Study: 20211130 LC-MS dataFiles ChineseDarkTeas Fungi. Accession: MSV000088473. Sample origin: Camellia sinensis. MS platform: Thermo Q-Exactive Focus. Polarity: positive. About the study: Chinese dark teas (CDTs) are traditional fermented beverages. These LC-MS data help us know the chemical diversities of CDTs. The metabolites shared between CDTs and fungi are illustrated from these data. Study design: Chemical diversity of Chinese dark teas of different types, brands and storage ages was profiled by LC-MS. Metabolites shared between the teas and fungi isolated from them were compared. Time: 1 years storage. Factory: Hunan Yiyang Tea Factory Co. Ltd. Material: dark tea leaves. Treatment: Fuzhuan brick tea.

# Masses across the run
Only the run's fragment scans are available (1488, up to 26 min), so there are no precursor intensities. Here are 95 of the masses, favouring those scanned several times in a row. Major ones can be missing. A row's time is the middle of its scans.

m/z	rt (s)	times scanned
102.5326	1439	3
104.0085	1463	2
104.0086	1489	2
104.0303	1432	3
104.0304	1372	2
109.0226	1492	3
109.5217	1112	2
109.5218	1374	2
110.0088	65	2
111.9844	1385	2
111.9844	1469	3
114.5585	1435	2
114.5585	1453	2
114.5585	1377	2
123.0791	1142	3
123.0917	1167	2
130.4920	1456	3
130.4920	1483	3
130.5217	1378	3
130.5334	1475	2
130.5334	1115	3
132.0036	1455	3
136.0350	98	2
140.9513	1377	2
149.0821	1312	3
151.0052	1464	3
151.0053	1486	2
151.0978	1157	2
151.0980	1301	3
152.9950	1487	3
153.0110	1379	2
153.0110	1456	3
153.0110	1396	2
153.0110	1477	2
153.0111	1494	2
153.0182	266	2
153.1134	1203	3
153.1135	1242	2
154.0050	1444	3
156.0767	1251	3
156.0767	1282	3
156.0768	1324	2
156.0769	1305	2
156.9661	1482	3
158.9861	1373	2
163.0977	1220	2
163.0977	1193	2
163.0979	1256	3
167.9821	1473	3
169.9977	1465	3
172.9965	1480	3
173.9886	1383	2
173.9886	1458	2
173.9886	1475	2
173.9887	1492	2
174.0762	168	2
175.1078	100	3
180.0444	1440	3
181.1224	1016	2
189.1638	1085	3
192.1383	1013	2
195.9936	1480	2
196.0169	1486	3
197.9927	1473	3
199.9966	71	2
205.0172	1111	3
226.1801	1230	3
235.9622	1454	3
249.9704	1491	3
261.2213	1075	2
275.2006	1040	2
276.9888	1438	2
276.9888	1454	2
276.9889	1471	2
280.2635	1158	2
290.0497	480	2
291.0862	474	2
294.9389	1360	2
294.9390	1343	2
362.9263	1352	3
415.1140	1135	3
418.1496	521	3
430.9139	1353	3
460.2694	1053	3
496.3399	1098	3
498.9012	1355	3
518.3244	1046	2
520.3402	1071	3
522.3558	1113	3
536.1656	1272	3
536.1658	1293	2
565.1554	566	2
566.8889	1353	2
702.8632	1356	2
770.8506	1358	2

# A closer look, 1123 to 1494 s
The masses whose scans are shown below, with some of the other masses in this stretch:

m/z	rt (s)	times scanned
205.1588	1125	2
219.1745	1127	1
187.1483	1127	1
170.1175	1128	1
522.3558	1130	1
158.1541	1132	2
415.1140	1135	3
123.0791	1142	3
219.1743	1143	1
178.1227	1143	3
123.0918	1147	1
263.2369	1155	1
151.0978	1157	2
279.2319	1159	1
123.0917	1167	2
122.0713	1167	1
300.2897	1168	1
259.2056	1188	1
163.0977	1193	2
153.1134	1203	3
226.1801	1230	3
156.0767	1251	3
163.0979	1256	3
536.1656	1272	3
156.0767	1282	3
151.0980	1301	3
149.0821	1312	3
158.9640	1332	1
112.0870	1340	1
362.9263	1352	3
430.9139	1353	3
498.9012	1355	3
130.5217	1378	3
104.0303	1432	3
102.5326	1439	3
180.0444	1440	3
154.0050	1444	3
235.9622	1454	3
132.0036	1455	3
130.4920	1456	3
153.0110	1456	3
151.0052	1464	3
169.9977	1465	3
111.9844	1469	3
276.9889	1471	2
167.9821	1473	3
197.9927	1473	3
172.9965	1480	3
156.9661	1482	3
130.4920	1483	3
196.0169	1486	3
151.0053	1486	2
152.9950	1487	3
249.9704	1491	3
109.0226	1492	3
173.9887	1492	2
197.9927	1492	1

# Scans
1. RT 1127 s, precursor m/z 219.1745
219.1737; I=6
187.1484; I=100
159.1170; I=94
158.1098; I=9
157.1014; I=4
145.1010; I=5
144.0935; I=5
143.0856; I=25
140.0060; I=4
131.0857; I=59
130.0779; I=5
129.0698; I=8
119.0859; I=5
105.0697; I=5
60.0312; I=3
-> The ion is C15H23O+. Confidence 1.00.
Assigned peaks:
- 219.1737 = C15H23O+ precursor
- 187.1484 = C14H19+
- 159.1170 = C12H15+
- 145.1010 = C11H13+
- 131.0857 = C10H11+
- 119.0859 = C9H11+
- 105.0697 = C8H9+

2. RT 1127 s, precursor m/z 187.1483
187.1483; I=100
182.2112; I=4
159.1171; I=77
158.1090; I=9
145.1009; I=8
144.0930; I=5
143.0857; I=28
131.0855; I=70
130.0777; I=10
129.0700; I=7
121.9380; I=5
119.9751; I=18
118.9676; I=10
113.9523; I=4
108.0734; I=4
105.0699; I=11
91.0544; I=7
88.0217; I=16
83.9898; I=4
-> The ion is C14H19+. Confidence 0.99.
Assigned peaks:
- 187.1483 = C14H19+ precursor
- 159.1171 = C12H15+
- 158.1090 = C12H14+•
- 145.1009 = C11H13+
- 143.0857 = C11H11+
- 131.0855 = C10H11+
- 130.0777 = C10H10+•
- 129.0700 = C10H9+
- 105.0699 = C8H9+
- 91.0544 = C7H7+

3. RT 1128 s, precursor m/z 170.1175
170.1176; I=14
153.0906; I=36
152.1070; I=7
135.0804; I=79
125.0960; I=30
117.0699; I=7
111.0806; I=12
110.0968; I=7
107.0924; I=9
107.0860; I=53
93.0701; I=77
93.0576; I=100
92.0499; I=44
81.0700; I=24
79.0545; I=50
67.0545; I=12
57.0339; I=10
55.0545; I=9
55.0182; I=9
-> The ion is C9H16NO2+. Confidence 0.96.
Assigned peaks:
- 170.1176 = C9H16NO2+ precursor
- 153.0906 = C9H13O2+
- 152.1070 = C9H14NO+
- 135.0804 = C9H11O+
- 125.0960 = C8H13O+
- 117.0699 = C9H9+
- 111.0806 = C7H11O+
- 110.0968 = C7H12N+
- 107.0860 = C8H11+
- 93.0701 = C7H9+
- 93.0576 = C6H7N+•
- 92.0499 = C6H6N+
- 81.0700 = C6H9+
- 79.0545 = C6H7+
- 67.0545 = C5H7+
- 57.0339 = C3H5O+
- 55.0545 = C4H7+
- 55.0182 = C3H3O+

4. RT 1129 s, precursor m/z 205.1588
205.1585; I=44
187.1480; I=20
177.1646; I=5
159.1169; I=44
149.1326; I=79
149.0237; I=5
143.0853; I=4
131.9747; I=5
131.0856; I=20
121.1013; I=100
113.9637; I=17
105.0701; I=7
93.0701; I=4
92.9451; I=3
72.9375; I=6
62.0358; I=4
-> The ion is C14H21O+. Confidence 1.00.
Assigned peaks:
- 205.1585 = C14H21O+ precursor
- 187.1480 = C14H19+
- 177.1646 = C13H21+
- 159.1169 = C12H15+
- 149.1326 = C11H17+
- 143.0853 = C11H11+
- 131.0856 = C10H11+
- 121.1013 = C9H13+
- 105.0701 = C8H9+
- 93.0701 = C7H9+

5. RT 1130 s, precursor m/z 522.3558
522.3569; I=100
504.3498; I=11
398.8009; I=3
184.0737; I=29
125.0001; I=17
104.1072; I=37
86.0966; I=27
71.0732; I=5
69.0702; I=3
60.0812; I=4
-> Fragments are those of a lysophosphatidylcholine. Mass fits LPC 18:1, C26H52NO7P, as [M+H]+.
Assigned peaks:
- 522.3569 = C26H53NO7P+ precursor
- 184.0737 = C5H15NO4P+
- 125.0001 = C2H6O4P+
- 104.1072 = C5H14NO+
- 86.0966 = C5H12N+
- 69.0702 = C5H9+
- 60.0812 = C3H10N+

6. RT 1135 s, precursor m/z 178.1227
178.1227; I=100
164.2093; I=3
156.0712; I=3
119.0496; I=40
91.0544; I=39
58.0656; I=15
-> C11H16NO+; most likely C11H15NO as [M+H]+. No structure assigned. Confidence 0.94.
Ranked candidates for C11H16NO [M]+:
- trimethyl(phenacyl)azanium, C[N+](C)(C)CC(=O)c1ccccc1 (17%)
- other (83%)
Assigned peaks:
- 178.1227 = C11H16NO+ precursor
- 119.0496 = C8H7O+
- 91.0544 = C7H7+
- 58.0656 = C3H8N+

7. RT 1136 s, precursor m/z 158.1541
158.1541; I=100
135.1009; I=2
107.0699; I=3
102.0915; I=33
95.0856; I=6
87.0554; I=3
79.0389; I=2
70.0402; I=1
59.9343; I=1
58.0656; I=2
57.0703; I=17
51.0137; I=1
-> C9H20NO+; most likely C9H19NO as [M+H]+. No structure assigned. Confidence 0.93.
Assigned peaks:
- 158.1541 = C9H20NO+ precursor
- 102.0915 = C5H12NO+
- 95.0856 = C7H11+
- 58.0656 = C3H8N+
- 57.0703 = C4H9+

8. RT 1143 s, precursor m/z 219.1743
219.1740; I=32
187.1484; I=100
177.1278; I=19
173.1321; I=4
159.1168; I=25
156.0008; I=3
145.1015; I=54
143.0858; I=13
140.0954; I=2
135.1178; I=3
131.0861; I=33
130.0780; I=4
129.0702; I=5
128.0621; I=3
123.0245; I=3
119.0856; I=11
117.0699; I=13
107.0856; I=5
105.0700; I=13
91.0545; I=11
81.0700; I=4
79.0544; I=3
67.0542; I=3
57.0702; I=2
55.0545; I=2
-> The ion is C15H23O+. Confidence 1.00.
Assigned peaks:
- 219.1740 = C15H23O+ precursor
- 187.1484 = C14H19+
- 177.1278 = C12H17O+
- 173.1321 = C13H17+
- 159.1168 = C12H15+
- 145.1015 = C11H13+
- 131.0861 = C10H11+
- 119.0856 = C9H11+
- 117.0699 = C9H9+
- 107.0856 = C8H11+
- 105.0700 = C8H9+
- 91.0545 = C7H7+

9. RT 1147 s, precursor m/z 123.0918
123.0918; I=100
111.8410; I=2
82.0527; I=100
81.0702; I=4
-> C7H11N2+; most likely C7H10N2 as [M+H]+. No structure assigned. Confidence 0.91.

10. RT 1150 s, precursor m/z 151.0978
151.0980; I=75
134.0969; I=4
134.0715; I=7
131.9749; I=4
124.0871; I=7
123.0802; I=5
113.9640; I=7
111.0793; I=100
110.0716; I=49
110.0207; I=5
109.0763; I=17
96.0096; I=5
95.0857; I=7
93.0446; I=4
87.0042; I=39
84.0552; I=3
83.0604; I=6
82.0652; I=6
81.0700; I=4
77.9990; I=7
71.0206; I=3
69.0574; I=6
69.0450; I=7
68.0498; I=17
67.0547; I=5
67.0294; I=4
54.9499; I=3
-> The ion is C7H11N4+. Confidence 0.99.
Assigned peaks:
- 151.0980 = C7H11N4+ precursor
- 134.0715 = C7H8N3+
- 124.0871 = C6H10N3+
- 110.0716 = C5H8N3+
- 109.0763 = C6H9N2+
- 83.0604 = C4H7N2+
- 82.0652 = C5H8N+
- 69.0450 = C3H5N2+
- 68.0498 = C4H6N+
- 67.0547 = C5H7+
- 67.0294 = C3H3N2+

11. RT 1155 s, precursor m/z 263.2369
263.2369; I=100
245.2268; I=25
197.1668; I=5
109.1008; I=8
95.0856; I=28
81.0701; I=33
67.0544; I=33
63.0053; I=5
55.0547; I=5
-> The ion is C18H31O+. Confidence 1.00.
Assigned peaks:
- 263.2369 = C18H31O+ precursor
- 245.2268 = C18H29+
- 109.1008 = C8H13+
- 95.0856 = C7H11+
- 81.0701 = C6H9+
- 67.0544 = C5H7+
- 55.0547 = C4H7+

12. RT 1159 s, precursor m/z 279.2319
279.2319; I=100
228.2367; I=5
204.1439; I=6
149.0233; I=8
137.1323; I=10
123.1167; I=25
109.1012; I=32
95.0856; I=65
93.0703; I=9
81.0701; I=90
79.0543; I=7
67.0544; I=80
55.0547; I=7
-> The ion is C18H31O2+. Confidence 1.00.
Assigned peaks:
- 279.2319 = C18H31O2+ precursor
- 137.1323 = C10H17+
- 123.1167 = C9H15+
- 109.1012 = C8H13+
- 95.0856 = C7H11+
- 93.0703 = C7H9+
- 81.0701 = C6H9+
- 79.0543 = C6H7+
- 67.0544 = C5H7+
- 55.0547 = C4H7+

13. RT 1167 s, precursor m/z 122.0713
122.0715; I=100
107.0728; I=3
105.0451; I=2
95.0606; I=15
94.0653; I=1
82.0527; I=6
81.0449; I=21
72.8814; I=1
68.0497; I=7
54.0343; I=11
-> The ion is C6H8N3+. Confidence 1.00.
Assigned peaks:
- 122.0715 = C6H8N3+ precursor
- 105.0451 = C6H5N2+
- 95.0606 = C5H7N2+
- 81.0449 = C4H5N2+
- 68.0497 = C4H6N+
- 54.0343 = C3H4N+

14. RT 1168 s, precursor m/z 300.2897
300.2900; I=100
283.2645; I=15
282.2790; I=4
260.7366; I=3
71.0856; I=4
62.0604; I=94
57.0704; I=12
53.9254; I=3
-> Neutral formula C18H37NO2 ([M+H]+); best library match Palmitoylethanolamide, SMILES CCCCCCCCCCCCCCCC(=O)NCCO. Branching and double-bond position are not determined by this spectrum.
Assigned peaks:
- 300.2900 = C18H38NO2+ precursor
- 283.2645 = C18H35O2+
- 282.2790 = C18H36NO+
- 71.0856 = C5H11+
- 62.0604 = C2H8NO+
- 57.0704 = C4H9+

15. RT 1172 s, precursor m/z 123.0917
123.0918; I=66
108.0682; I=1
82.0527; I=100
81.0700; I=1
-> The ion is C7H11N2+. Confidence 1.00.
Ranked candidates for C7H10N2 [M+H]+:
- N-prop-2-enyl-1H-pyrrol-2-amine, C=CCNc1ccc[nH]1 (7%)
- 5-but-3-enyl-1H-imidazole, C=CCCc1cnc[nH]1 (6%)
- other (87%)

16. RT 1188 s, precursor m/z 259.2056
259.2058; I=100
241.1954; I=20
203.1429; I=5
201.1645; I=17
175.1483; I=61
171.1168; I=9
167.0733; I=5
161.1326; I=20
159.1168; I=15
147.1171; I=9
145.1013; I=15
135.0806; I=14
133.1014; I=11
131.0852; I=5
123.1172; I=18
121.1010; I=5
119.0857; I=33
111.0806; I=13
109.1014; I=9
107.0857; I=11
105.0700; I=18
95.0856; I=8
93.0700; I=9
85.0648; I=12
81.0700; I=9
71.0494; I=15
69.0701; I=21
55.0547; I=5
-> The ion is C18H27O+. Confidence 1.00. Likely class: Prenol lipids.
Assigned peaks:
- 259.2058 = C18H27O+ precursor
- 241.1954 = C18H25+
- 203.1429 = C14H19O+
- 201.1645 = C15H21+
- 175.1483 = C13H19+
- 171.1168 = C13H15+
- 161.1326 = C12H17+
- 159.1168 = C12H15+
- 147.1171 = C11H15+
- 145.1013 = C11H13+
- 135.0806 = C9H11O+
- 133.1014 = C10H13+
- 131.0852 = C10H11+
- 123.1172 = C9H15+
- 121.1010 = C9H13+
- 119.0857 = C9H11+
- 111.0806 = C7H11O+
- 109.1014 = C8H13+
- 107.0857 = C8H11+
- 105.0700 = C8H9+
- 95.0856 = C7H11+
- 93.0700 = C7H9+
- 85.0648 = C5H9O+
- 81.0700 = C6H9+
- 71.0494 = C4H7O+
- 69.0701 = C5H9+
- 55.0547 = C4H7+

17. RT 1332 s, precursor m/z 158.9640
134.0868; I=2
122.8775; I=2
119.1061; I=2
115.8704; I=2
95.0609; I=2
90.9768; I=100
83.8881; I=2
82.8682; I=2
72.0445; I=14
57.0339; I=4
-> Likely salt cluster ion. Confidence 0.65.

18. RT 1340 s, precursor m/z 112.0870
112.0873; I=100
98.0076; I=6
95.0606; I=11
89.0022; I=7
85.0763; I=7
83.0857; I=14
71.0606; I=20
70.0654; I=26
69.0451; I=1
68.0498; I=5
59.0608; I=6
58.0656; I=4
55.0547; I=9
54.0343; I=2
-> Losses from the precursor: NH3 to 95.0606, HCN to 85.0763. Fragments with one fitting formula: 95.0606 C5H7N2+, 85.0763 C4H9N2+, 83.0857 C6H11+, 71.0606 C3H7N2+, 70.0654 C4H8N+, 68.0498 C4H6N+, 59.0608 C2H7N2+, 58.0656 C3H8N+, 55.0547 C4H7+, 54.0343 C3H4N+. Often a marker: 70.0654 (proline immonium); isomers are possible. Formula: undetermined. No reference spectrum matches.

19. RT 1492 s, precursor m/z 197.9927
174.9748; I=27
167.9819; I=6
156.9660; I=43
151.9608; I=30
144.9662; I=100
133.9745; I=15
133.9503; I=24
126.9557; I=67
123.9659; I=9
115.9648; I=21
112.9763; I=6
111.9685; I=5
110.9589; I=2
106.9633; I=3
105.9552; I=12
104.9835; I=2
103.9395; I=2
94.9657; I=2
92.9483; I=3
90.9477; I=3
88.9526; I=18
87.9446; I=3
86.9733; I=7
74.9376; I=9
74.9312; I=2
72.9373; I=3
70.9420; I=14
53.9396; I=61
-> Likely inorganic or metal-containing ion. Confidence 0.80.

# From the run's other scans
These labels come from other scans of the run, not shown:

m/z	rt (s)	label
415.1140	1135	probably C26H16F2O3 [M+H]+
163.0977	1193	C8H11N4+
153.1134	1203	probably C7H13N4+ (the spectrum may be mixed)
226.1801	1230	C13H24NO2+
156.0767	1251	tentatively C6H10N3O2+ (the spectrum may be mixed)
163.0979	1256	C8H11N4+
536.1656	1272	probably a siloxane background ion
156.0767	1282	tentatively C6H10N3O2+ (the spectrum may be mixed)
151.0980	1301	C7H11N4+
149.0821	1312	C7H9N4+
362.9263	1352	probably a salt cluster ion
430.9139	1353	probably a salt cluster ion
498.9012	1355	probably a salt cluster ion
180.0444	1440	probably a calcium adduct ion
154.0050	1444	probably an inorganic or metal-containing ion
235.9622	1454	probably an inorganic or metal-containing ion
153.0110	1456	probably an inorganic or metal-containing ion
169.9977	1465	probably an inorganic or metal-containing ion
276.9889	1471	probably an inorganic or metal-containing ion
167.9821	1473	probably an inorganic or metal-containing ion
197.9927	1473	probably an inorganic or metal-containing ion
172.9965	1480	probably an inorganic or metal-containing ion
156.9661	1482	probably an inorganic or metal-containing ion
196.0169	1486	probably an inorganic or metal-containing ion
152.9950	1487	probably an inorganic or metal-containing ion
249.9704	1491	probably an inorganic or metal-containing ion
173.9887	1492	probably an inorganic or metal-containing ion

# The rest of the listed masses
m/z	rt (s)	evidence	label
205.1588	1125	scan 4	C14H21O+
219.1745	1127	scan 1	C15H23O+
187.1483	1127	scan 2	C14H19+
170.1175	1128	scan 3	C9H16NO2+
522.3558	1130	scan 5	LPC 18:1, C26H52NO7P [M+H]+
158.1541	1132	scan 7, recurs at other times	probably C9H19NO [M+H]+ (perhaps background, or a peak's tail)
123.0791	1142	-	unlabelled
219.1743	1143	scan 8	C15H23O+
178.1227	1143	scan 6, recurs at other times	probably C11H15NO [M+H]+ (perhaps background, or a peak's tail)
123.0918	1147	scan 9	probably C7H10N2 [M+H]+
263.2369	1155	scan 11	C18H31O+
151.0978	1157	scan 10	C7H11N4+
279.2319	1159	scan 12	C18H31O2+
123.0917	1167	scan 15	C7H11N2+
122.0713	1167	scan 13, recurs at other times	C6H8N3+ (perhaps background, or a peak's tail)
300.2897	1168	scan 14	putatively Palmitoylethanolamide or an isomer, C18H37NO2 [M+H]+
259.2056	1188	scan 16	C18H27O+
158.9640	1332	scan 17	probably a salt cluster ion
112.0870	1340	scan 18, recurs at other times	unlabelled (perhaps background, or a peak's tail)
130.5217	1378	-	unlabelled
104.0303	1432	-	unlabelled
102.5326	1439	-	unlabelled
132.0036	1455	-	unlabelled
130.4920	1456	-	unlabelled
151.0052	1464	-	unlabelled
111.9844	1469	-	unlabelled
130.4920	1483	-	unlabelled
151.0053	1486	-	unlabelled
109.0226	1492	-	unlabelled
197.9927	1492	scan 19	probably an inorganic or metal-containing ion